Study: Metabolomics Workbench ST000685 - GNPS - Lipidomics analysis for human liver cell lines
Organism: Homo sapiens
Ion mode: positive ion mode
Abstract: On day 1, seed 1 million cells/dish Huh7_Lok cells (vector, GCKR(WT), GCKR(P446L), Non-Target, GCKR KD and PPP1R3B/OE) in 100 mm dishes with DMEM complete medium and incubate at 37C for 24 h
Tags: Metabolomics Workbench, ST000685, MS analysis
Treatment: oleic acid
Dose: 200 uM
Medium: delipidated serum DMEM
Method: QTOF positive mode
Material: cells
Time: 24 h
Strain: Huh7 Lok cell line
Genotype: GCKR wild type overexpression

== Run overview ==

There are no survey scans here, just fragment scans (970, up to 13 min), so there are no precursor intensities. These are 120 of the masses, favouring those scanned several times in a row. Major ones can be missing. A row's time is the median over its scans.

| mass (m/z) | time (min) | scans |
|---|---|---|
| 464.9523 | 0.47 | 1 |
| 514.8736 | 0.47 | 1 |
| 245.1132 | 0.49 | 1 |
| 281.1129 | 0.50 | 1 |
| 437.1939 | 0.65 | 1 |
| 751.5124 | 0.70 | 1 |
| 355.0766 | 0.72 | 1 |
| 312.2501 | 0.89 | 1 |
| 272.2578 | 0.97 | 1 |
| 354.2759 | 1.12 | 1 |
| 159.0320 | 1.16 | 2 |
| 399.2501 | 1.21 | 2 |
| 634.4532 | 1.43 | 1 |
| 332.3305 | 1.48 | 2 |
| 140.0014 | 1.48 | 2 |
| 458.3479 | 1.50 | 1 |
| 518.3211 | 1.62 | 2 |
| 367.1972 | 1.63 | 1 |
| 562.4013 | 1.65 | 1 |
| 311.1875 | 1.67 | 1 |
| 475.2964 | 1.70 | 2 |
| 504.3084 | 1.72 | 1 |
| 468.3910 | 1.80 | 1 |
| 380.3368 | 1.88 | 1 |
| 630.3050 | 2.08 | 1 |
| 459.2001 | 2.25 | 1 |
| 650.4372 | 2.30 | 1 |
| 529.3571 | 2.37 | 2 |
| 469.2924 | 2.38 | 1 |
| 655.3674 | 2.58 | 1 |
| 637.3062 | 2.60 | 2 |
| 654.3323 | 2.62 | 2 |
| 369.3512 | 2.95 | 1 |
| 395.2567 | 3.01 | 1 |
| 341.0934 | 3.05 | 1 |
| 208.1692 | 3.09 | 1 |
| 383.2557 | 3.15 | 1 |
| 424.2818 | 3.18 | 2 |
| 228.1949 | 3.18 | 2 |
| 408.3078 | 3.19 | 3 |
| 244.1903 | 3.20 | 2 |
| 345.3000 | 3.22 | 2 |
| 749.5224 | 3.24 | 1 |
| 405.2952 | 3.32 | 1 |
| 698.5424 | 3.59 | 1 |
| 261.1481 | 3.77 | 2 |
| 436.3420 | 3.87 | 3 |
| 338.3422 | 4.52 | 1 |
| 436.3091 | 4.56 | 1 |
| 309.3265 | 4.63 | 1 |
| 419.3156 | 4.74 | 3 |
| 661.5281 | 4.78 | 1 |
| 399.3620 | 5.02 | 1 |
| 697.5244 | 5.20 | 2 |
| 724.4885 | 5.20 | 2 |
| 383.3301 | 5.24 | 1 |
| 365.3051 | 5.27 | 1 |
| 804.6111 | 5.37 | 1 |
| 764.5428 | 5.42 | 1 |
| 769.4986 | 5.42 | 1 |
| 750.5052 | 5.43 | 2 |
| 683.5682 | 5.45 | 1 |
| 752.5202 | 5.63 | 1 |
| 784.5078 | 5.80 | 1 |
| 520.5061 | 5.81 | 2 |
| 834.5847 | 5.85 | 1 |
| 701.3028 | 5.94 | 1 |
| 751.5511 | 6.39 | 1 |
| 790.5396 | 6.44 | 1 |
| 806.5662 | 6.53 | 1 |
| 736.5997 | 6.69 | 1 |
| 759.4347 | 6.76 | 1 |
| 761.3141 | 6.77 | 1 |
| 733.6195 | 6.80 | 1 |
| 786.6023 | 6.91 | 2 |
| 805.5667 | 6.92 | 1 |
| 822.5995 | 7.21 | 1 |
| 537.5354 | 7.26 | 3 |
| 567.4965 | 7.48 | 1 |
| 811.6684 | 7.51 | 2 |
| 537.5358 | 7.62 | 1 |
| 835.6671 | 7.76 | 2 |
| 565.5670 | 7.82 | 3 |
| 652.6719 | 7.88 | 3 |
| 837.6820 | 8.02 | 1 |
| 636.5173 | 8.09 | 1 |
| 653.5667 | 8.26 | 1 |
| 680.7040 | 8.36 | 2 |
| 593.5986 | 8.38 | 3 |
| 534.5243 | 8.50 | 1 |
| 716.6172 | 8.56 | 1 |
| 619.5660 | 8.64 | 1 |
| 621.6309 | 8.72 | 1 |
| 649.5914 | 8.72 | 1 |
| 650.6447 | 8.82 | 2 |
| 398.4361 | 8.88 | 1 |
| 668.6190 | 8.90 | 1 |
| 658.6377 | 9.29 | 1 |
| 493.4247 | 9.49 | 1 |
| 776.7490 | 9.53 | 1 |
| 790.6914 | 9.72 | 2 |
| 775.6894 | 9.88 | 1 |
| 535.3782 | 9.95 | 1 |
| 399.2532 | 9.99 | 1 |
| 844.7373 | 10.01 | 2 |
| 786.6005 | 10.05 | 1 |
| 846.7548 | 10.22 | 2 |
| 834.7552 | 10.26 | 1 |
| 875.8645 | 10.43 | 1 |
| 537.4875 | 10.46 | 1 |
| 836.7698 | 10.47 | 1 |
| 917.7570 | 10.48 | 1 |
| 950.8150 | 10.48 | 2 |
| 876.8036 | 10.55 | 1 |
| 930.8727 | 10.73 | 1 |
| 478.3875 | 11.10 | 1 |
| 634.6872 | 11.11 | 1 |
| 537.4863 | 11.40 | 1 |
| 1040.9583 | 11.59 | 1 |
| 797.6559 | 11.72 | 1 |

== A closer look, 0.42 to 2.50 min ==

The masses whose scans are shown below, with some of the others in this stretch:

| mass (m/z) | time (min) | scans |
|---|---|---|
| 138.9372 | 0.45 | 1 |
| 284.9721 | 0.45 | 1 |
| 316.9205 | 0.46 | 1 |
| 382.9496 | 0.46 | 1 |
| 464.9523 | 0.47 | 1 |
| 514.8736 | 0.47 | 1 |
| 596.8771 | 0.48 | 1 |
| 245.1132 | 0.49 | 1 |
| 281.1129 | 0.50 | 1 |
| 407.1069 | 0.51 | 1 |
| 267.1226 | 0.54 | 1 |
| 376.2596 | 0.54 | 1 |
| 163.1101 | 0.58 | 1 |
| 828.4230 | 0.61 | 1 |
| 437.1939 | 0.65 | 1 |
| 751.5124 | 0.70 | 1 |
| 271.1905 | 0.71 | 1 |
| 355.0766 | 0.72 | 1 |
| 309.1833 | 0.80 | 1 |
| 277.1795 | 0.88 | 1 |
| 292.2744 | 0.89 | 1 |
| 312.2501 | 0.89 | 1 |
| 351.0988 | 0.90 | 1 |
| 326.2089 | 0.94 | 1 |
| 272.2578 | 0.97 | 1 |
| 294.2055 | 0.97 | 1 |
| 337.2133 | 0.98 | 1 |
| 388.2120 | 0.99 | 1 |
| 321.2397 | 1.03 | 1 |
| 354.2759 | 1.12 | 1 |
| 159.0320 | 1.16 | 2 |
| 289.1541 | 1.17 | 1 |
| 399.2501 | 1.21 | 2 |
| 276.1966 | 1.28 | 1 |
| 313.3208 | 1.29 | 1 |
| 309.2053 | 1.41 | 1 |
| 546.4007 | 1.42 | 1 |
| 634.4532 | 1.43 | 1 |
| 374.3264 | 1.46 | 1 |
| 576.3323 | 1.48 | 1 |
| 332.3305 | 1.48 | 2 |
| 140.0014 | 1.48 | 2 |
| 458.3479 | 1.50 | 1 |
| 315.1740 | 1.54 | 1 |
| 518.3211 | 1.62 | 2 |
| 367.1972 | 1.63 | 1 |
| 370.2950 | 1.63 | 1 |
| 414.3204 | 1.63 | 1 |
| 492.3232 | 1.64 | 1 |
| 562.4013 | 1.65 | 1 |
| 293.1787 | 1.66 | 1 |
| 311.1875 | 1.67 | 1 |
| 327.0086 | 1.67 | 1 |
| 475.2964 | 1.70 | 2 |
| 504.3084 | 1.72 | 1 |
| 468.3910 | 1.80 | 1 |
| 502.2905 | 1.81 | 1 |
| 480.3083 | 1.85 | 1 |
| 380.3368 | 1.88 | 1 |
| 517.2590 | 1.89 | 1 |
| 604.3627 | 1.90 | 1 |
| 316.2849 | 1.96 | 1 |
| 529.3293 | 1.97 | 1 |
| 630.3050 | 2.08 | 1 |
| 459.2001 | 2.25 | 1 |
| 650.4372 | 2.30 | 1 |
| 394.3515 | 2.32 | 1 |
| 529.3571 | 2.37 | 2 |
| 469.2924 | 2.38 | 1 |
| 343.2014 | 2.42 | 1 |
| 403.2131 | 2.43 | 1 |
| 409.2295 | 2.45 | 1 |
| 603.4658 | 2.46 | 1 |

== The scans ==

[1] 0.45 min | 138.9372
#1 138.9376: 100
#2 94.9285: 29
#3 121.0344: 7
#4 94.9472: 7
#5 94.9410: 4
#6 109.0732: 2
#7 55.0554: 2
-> Likely inorganic or metal-containing ion.

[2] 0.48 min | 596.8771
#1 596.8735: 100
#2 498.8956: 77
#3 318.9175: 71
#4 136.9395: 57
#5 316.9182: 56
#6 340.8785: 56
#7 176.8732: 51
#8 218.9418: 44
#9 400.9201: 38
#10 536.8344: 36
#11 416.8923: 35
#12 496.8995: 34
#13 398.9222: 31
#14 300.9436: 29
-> Likely inorganic or metal-containing ion.

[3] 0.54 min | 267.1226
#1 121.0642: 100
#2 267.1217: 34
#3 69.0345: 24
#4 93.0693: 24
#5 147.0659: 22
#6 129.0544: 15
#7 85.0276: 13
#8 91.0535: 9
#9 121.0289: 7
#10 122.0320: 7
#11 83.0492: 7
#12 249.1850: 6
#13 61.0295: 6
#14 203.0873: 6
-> Ion formula C14H19O5+; adduct and structure open.
Peak formulas, by exact mass:
267.1217 C14H19O5+ precursor
147.0659 C6H11O4+
129.0544 C6H9O3+
121.0642 C8H9O+
121.0289 C7H5O2+
93.0693 C7H9+
91.0535 C7H7+
85.0276 C4H5O2+
83.0492 C5H7O+
Chance of each structure for C14H20O6 [M+H-H2O]+:
Cc1ccc(C2OC(CO)C(O)C(C(O)CO)O2)cc1 (6%)
Cc1ccc(C2OCC(O)C(C(O)C(O)CO)O2)cc1 (6%)
none of these (88%)

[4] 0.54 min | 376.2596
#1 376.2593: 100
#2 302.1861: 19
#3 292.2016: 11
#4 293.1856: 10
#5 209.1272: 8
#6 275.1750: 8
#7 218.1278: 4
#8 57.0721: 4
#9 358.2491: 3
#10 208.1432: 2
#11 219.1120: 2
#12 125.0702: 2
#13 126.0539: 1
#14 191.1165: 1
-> Ion formula C21H34N3O3+; adduct and structure open.
Peak formulas, by exact mass:
376.2593 C21H34N3O3+ precursor
358.2491 C21H32N3O2+
302.1861 C17H24N3O2+
293.1856 C16H25N2O3+
292.2016 C16H26N3O2+
275.1750 C16H23N2O2+
219.1120 C12H15N2O2+
218.1278 C12H16N3O+
209.1272 C11H17N2O2+
208.1432 C11H18N3O+
191.1165 C11H15N2O+
126.0539 C6H8NO2+
125.0702 C6H9N2O+

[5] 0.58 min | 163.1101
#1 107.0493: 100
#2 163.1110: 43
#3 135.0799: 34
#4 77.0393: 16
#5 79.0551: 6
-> Fragments with one fitting formula: 107.0493 C7H7O+.

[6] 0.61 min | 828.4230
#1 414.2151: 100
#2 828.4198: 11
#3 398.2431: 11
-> Ion formula probably C52H50N11+. Another ion of the same compound would help confirm this.
Peak formulas, by exact mass:
828.4198 C52H50N11+ precursor
414.2151 C22H24N9+

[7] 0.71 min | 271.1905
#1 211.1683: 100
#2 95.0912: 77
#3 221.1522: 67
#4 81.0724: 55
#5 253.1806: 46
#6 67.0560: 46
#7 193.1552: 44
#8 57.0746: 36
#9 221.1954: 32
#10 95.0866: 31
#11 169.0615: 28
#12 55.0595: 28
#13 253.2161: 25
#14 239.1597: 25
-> Precursor loses H2O to 253.1806, C2H4O2 to 211.1683.

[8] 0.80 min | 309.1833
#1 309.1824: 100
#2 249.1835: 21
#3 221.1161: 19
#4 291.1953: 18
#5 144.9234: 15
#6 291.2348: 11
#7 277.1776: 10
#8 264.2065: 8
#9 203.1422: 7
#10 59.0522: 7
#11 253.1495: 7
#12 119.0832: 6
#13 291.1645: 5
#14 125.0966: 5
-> Ion formula probably C16H30KO3+. Another ion of the same compound would help confirm this.

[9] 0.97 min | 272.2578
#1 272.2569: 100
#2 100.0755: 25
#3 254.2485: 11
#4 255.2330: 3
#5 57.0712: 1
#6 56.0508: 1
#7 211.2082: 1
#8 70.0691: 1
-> Ion formula C16H34NO2+; adduct and structure open. A better scan would help confirm this.
Peak formulas, by exact mass:
272.2569 C16H34NO2+ precursor
255.2330 C16H31O2+
254.2485 C16H32NO+
100.0755 C5H10NO+

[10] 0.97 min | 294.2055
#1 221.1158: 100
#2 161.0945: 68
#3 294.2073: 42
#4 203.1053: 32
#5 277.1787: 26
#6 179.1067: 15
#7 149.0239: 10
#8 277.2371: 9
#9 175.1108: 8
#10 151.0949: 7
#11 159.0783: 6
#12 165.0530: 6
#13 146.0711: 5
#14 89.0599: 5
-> Ion formula C17H28NO3+; adduct and structure open.
Peak formulas, by exact mass:
294.2073 C17H28NO3+ precursor
277.1787 C17H25O3+
221.1158 C13H17O3+
179.1067 C11H15O2+
175.1108 C12H15O+
149.0239 C8H5O3+

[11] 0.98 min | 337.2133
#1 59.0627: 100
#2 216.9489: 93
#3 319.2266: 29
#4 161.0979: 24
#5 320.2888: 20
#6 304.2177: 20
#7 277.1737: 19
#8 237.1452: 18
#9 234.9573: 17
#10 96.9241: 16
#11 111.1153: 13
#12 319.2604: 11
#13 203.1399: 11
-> Ion formula probably C18H34KO3+. Another ion of the same compound would help confirm this.

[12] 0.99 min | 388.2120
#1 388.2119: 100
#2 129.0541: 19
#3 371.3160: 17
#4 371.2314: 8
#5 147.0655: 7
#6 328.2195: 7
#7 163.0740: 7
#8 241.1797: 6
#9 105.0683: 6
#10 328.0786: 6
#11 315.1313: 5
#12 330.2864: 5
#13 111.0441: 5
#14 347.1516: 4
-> Fragments with one fitting formula: 111.0441 C6H7O2+.

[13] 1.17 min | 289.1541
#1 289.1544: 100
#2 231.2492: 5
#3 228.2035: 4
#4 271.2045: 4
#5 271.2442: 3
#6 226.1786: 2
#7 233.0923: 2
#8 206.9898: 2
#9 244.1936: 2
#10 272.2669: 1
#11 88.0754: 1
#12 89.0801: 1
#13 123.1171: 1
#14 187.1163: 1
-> Ion formula C12H27NaO4P+; adduct and structure open. Another ion of the same compound would help confirm this.

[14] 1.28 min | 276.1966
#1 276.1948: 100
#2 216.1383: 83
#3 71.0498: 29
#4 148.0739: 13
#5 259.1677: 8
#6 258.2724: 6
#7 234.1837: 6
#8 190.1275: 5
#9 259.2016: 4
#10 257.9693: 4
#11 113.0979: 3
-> Ion formula C17H26NO2+; adduct and structure open.
Peak formulas, by exact mass:
276.1948 C17H26NO2+ precursor
259.1677 C17H23O2+
234.1837 C15H24NO+
216.1383 C14H18NO+
71.0498 C4H7O+

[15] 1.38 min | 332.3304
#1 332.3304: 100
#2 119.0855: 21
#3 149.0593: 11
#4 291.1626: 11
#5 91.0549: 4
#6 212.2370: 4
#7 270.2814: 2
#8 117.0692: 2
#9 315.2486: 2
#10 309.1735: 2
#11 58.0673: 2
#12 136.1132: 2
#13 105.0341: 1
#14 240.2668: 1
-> Ion formula C23H42N+; adduct and structure open. Class: Benzene and substituted derivatives.
Peak formulas, by exact mass:
332.3304 C23H42N+ precursor
240.2668 C16H34N+
212.2370 C14H30N+
119.0855 C9H11+
117.0692 C9H9+
91.0549 C7H7+

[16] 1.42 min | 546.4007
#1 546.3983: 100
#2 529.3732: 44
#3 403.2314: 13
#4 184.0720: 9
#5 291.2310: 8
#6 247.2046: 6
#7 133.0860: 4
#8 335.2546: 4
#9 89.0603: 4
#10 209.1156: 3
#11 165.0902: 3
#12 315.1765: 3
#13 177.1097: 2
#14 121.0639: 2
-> C29H56NO8+; most likely C29H52O8 as [M+NH4]+. No structure assigned. Class: Benzene and substituted derivatives.
Peak formulas, by exact mass:
546.3983 C29H56NO8+ precursor
529.3732 C29H53O8+
403.2314 C20H35O8+
291.2310 C19H31O2+
247.2046 C17H27O+
209.1156 C12H17O3+
165.0902 C10H13O2+
121.0639 C8H9O+
Chance of each structure for C29H52O8 [M+NH4]+:
CCCCCCC(C)(C)c1ccc(OCCOCCOCCOCCOCCOCCOCCO)cc1 (31%)
CCCCCCCCCc1ccc(OCCOCCOCCOCCOCCOCCOCCO)cc1 (15%)
CCC(C)CCC(CC)c1ccc(OCCOCCOCCOCCOCCOCCOCCO)cc1 (5%)
CC(C)CCCCCCc1ccc(OCCOCCOCCOCCOCCOCCOCCO)cc1 (4%)
none of these (45%)

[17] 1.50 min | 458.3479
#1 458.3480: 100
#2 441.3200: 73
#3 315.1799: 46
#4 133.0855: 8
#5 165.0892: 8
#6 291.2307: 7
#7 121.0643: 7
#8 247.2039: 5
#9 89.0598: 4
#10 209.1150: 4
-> C25H48NO6+; most likely C25H44O6 as [M+NH4]+. No structure assigned.
Peak formulas, by exact mass:
458.3480 C25H48NO6+ precursor
441.3200 C25H45O6+
315.1799 C16H27O6+
247.2039 C17H27O+
121.0643 C8H9O+
Chance of each structure for C25H44O6 [M+NH4]+:
CCCCCCC(C)(C)c1ccc(OCCOCCOCCOCCOCCO)cc1 (50%)
CCCCCCCCCc1ccc(OCCOCCOCCOCCOCCO)cc1 (6%)
CCC(C)CCC(CC)c1ccc(OCCOCCOCCOCCOCCO)cc1 (4%)
CCCCCC(C)(CC)c1ccc(OCCOCCOCCOCCOCCO)cc1 (4%)
none of these (36%)

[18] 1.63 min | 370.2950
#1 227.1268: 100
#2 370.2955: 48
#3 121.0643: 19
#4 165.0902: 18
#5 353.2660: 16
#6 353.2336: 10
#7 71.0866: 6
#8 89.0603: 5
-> C21H40NO4+; most likely C21H36O4 as [M+NH4]+. No structure assigned.
Peak formulas, by exact mass:
370.2955 C21H40NO4+ precursor
353.2660 C21H37O4+
227.1268 C12H19O4+
165.0902 C10H13O2+
121.0643 C8H9O+
Chance of each structure for C21H36O4 [M+NH4]+:
CCCCCCC(C)(C)c1ccc(OCCOCCOCCO)cc1 (43%)
2-[2-[2-(4-nonylphenoxy)ethoxy]ethoxy]ethanol, CCCCCCCCCc1ccc(OCCOCCOCCO)cc1 (3%)
none of these (54%)

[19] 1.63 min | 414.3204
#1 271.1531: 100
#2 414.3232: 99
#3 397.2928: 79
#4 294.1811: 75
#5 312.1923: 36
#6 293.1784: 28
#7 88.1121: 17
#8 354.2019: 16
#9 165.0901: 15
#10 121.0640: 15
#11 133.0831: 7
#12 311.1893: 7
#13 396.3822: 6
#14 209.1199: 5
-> C23H44NO5+; most likely C23H40O5 as [M+NH4]+. No structure assigned.
Peak formulas, by exact mass:
414.3232 C23H44NO5+ precursor
397.2928 C23H41O5+
312.1923 C17H28O5+•
271.1531 C14H23O5+
165.0901 C10H13O2+
121.0640 C8H9O+
Chance of each structure for C23H40O5 [M+NH4]+:
CCCCCCC(C)(C)c1ccc(OCCOCCOCCOCCO)cc1 (8%)
nonoxynol 4, CCCCCCCCCc1ccc(OCCOCCOCCOCCO)cc1 (6%)
none of these (86%)

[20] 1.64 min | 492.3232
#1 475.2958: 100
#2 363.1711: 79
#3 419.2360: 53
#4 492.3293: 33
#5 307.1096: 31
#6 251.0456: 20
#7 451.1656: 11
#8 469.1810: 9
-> C28H47NO4P+; most likely C28H43O4P as [M+NH4]+. No structure assigned. Class: Organic phosphoric acids and derivatives.
Peak formulas, by exact mass:
475.2958 C28H44O4P+
419.2360 C24H36O4P+
363.1711 C20H28O4P+
307.1096 C16H20O4P+
251.0456 C12H12O4P+
Chance of each structure for C28H43O4P [M+NH4]+:
bis(2,4-ditert-butylphenyl) hydrogen phosphate, CC(C)(C)c1ccc(OP(=O)(O)Oc2ccc(C(C)(C)C)cc2C(C)(C)C)c(C(C)(C)C)c1 (51%)
none of these (49%)

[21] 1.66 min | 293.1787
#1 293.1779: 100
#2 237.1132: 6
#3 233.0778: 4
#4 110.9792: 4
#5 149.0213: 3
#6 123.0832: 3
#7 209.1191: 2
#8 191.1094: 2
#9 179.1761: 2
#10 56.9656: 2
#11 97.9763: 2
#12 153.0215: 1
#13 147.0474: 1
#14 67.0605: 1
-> Unassigned.

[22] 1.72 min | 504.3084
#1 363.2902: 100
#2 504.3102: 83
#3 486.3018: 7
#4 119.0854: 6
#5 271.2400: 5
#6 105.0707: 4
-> [M+H]+ of LPE 20:3, C25H46NO7P (rule-based lipid annotation).
Peak formulas, by exact mass:
504.3102 C25H47NO7P+ precursor
363.2902 C23H39O3+
271.2400 C20H31+
119.0854 C9H11+
105.0707 C8H9+

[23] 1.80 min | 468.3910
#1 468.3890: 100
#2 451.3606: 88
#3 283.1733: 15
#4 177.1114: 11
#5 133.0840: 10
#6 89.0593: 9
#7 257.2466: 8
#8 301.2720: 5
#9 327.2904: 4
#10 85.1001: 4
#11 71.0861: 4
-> C24H54NO7+; most likely C24H50O7 as [M+NH4]+. No structure assigned. Class: Organooxygen compounds.
Peak formulas, by exact mass:
468.3890 C24H54NO7+ precursor
451.3606 C24H51O7+
283.1733 C12H27O7+
257.2466 C16H33O2+
85.1001 C6H13+
71.0861 C5H11+
Chance of each structure for C24H50O7 [M+NH4]+:
Hexaethylene glycol monododecyl ether, CCCCCCCCCCCCOCCOCCOCCOCCOCCOCCO (45%)
CCCCCCCCCCC(C)OCCOCCOCCOCCOCCOCCO (in silico) (4%)
CCCCCCCC(CCCC)OCCOCCOCCOCCOCCOCCO (3%)
none of these (48%)

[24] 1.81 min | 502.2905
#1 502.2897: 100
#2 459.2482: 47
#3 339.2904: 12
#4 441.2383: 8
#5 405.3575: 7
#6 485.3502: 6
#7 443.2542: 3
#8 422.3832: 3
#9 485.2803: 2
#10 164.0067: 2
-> C23H46NNaO7P+; most likely C23H46NO7P as [M+Na]+. No structure assigned. Class: Glycerophospholipids.
Peak formulas, by exact mass:
502.2897 C23H46NNaO7P+ precursor
459.2482 C21H41NaO7P+
441.2383 C21H39NaO6P+
339.2904 C21H39O3+

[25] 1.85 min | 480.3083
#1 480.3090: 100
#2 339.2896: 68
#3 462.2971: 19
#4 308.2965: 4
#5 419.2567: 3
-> Comes out with scan 24, and the two masses fit one molecule, C23H46NO7P, as [M+Na]+ there and [M+H]+ here. Fragments are those of a lysophosphatidylethanolamine. Mass fits LPE 18:1, C23H46NO7P, as [M+H]+.
Peak formulas, by exact mass:
480.3090 C23H47NO7P+ precursor
462.2971 C23H45NO6P+
419.2567 C21H40O6P+
339.2896 C21H39O3+

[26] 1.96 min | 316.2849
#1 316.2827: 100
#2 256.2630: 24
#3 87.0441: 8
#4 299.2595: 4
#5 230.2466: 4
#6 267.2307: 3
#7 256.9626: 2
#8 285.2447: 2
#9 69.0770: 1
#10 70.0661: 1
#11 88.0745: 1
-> Ion formula C18H38NO3+; adduct and structure open.
Peak formulas, by exact mass:
316.2827 C18H38NO3+ precursor
267.2307 C17H31O2+
256.2630 C16H34NO+
230.2466 C14H32NO+
87.0441 C4H7O2+
Chance of each structure for C18H37NO3 [M+H]+:
2-[dodecyl(2-hydroxyethyl)amino]ethyl acetate, CCCCCCCCCCCCN(CCO)CCOC(C)=O (26%)
none of these (74%)

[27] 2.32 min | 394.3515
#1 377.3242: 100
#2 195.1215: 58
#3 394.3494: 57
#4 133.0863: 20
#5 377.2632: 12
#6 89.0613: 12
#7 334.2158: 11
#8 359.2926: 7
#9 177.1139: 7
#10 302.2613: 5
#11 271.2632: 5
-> C21H48NO5+; most likely C21H44O5 as [M+NH4]+. No structure assigned. Class: Organooxygen compounds.
Peak formulas, by exact mass:
394.3494 C21H48NO5+ precursor
377.3242 C21H45O5+
195.1215 C8H19O5+
Chance of each structure for C21H44O5 [M+NH4]+:
2-[2-[2-(2-tridecoxyethoxy)ethoxy]ethoxy]ethanol, CCCCCCCCCCCCCOCCOCCOCCOCCO (26%)
2-[2-[2-[2-(11-methyldodecoxy)ethoxy]ethoxy]ethoxy]ethanol, CC(C)CCCCCCCCCCOCCOCCOCCOCCO (3%)
none of these (71%)

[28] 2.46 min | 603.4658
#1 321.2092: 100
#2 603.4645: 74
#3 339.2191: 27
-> Tentative formulas, best first: C36H64N2O3P+ 0.49.

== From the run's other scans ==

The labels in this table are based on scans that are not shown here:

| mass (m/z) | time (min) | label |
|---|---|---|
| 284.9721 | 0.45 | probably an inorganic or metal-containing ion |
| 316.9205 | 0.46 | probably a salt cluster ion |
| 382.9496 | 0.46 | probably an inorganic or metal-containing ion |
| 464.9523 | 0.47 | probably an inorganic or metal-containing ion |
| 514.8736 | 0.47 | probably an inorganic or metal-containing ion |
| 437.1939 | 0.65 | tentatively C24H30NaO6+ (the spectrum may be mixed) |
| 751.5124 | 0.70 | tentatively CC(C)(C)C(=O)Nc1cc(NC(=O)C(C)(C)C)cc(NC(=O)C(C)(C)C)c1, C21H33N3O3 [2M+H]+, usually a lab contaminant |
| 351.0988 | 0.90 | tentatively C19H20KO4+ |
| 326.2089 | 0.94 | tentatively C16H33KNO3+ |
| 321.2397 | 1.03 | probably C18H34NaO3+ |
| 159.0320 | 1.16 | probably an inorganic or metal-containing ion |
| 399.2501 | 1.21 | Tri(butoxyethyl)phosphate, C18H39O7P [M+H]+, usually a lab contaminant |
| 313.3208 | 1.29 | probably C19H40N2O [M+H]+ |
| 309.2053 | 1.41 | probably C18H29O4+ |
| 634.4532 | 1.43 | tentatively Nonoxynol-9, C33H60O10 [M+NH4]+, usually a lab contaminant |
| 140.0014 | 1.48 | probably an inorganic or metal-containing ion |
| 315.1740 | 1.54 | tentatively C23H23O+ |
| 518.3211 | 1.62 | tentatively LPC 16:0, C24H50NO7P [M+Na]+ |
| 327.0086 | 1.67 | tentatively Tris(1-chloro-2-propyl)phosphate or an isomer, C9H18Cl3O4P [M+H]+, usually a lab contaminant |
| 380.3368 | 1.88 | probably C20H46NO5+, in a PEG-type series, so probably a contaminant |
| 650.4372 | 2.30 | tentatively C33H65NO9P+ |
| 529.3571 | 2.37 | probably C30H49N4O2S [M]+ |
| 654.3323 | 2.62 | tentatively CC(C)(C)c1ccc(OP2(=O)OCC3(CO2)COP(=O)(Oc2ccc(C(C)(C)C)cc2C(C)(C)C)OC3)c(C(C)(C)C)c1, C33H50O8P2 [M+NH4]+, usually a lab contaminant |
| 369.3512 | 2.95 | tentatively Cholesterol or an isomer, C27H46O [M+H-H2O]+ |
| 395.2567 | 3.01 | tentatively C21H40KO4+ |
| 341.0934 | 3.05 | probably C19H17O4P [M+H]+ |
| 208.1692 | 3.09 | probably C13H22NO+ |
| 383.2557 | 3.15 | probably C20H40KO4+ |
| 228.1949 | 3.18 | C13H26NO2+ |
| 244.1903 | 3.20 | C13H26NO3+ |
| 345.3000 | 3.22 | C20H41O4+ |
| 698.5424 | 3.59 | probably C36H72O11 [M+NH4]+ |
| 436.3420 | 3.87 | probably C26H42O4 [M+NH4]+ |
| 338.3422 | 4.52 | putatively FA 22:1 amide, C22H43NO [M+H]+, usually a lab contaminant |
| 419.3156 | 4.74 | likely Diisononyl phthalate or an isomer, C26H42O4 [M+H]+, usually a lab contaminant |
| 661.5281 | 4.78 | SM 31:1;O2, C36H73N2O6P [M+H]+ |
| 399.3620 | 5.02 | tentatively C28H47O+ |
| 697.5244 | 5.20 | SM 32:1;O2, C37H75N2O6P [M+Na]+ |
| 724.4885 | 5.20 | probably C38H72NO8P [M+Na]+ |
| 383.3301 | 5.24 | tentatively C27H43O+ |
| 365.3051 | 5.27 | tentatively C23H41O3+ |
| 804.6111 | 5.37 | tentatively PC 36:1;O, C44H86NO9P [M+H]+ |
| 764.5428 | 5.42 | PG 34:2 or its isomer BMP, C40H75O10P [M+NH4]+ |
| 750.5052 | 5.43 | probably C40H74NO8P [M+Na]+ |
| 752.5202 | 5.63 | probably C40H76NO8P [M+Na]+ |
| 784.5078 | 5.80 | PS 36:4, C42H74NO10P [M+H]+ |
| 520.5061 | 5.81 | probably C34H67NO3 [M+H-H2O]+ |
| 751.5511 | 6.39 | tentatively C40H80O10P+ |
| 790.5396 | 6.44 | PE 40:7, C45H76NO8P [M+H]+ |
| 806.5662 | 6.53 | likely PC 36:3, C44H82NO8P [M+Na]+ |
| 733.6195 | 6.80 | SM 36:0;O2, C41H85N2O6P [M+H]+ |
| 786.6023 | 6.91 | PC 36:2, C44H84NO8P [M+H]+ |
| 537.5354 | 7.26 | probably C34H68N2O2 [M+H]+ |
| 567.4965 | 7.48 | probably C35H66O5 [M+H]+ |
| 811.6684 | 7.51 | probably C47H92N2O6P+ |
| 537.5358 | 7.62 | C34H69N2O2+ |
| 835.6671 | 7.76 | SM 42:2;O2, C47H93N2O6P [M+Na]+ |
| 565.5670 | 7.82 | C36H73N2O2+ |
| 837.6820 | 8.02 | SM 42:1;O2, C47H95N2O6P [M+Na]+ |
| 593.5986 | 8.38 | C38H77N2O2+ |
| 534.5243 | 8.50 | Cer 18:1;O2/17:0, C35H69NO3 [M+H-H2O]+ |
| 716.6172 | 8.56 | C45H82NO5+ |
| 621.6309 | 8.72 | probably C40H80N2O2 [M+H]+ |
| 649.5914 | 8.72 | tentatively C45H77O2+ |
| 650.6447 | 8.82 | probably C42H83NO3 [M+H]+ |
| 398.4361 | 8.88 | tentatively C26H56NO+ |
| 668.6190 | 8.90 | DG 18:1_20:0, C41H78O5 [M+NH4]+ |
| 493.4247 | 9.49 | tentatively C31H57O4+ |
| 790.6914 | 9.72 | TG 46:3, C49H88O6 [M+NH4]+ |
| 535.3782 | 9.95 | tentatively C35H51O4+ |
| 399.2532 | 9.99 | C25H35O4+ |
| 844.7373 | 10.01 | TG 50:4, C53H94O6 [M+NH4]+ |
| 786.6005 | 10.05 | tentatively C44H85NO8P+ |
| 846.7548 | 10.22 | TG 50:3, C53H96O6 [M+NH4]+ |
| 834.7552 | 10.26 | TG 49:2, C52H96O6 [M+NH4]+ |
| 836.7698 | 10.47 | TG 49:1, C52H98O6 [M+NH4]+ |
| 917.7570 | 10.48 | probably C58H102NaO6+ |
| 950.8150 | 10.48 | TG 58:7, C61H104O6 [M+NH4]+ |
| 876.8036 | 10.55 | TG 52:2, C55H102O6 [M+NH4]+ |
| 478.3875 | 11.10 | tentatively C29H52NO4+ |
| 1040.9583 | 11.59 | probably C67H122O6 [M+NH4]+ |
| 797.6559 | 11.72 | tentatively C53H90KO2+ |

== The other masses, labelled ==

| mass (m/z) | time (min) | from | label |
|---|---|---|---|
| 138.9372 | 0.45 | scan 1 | probably an inorganic or metal-containing ion |
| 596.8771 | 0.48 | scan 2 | probably an inorganic or metal-containing ion |
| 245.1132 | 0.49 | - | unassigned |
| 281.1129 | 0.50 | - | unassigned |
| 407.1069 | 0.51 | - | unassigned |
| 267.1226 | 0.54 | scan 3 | C14H19O5+ |
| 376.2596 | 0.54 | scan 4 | C21H34N3O3+ |
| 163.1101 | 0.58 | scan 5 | unassigned |
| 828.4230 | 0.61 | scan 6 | tentatively C52H50N11+ |
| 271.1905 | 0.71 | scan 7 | unassigned |
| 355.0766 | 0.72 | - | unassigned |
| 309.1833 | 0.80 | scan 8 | tentatively C16H30KO3+ |
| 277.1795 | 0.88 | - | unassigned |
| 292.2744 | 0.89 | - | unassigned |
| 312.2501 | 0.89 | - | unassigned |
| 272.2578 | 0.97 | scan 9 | probably C16H34NO2+ |
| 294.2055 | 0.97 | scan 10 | C17H28NO3+ |
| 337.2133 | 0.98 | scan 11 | tentatively C18H34KO3+ |
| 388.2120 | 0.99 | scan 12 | unassigned |
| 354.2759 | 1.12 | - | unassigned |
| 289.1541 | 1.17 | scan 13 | probably C12H27NaO4P+ |
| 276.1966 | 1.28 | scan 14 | C17H26NO2+ |
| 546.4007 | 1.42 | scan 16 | probably C29H52O8 [M+NH4]+, in a PEG-type series, so probably a contaminant |
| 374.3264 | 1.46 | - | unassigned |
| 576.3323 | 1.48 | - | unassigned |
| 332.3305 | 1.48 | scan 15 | C23H42N+ |
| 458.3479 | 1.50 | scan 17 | probably C25H44O6 [M+NH4]+, in a PEG-type series, so probably a contaminant |
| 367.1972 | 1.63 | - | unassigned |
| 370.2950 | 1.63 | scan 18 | probably C21H36O4 [M+NH4]+, in a PEG-type series, so probably a contaminant |
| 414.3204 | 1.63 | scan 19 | probably C23H40O5 [M+NH4]+, in a PEG-type series, so probably a contaminant |
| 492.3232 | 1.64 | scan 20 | probably C28H43O4P [M+NH4]+ |
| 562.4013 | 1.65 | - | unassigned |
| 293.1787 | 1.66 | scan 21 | unassigned |
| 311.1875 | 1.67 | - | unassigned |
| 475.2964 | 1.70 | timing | probably [M+H]+ of the molecule that gives 492.3232 (C28H43O4P) |
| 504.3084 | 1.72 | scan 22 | LPE 20:3, C25H46NO7P [M+H]+ |
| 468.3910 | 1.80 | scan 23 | probably C24H50O7 [M+NH4]+, in a PEG-type series, so probably a contaminant |
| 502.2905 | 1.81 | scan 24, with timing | probably [M+Na]+ of the molecule that gives 480.3083 (LPE 18:1) |
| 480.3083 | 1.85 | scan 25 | LPE 18:1, C23H46NO7P [M+H]+ |
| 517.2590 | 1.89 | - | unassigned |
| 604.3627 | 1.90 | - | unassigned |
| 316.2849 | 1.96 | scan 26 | C18H38NO3+ |
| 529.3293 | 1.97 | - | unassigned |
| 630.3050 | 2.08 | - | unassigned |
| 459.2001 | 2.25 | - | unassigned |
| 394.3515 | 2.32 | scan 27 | probably C21H44O5 [M+NH4]+ |
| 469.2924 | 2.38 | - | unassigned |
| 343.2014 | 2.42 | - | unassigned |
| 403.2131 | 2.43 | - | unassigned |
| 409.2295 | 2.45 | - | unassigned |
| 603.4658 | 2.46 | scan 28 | unassigned |
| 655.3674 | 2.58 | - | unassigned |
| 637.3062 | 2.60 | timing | probably [M+H]+ of the molecule that gives 654.3323 (C33H50O8P2), usually a lab contaminant |
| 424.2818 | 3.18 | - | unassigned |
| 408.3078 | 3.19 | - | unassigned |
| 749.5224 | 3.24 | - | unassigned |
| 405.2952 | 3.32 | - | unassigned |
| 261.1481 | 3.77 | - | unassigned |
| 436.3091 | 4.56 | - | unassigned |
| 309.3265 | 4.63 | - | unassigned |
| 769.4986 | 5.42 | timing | probably [M+Na]+ of the molecule that gives 764.5428 (PG 34:2 or its isomer BMP) |
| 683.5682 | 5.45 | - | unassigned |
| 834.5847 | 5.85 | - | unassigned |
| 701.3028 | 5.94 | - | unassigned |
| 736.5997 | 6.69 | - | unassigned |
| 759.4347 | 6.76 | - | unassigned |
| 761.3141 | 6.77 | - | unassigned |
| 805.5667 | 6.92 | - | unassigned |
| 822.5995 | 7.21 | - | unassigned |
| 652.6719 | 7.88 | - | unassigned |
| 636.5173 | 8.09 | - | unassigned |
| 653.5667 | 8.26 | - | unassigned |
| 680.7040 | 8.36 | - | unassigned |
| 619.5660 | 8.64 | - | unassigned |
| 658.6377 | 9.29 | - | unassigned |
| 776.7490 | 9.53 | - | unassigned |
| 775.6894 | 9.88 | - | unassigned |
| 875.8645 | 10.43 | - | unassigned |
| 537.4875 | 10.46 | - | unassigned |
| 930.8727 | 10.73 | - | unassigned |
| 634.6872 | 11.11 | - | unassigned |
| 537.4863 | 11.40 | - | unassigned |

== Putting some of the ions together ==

- At 1.64 min, 2 masses probably come from one molecule, C28H43O4P: 492.3232 [M+NH4]+ and 475.2964 [M+H]+.
- At 1.85 min, 2 masses probably come from one molecule, LPE 18:1 (C23H46NO7P): 480.3083 [M+H]+ and 502.2905 [M+Na]+.
- At 2.62 min, 2 masses probably come from one molecule, tentatively CC(C)(C)c1ccc(OP2(=O)OCC3(CO2)COP(=O)(Oc2ccc(C(C)(C)C)cc2C(C)(C)C)OC3)c(C(C)(C)C)c1 (C33H50O8P2), usually a lab contaminant: 654.3323 [M+NH4]+ and 637.3062 [M+H]+.
- At 5.42 min, 2 masses probably come from one molecule, PG 34:2 or its isomer BMP (C40H75O10P): 764.5428 [M+NH4]+ and 769.4986 [M+Na]+.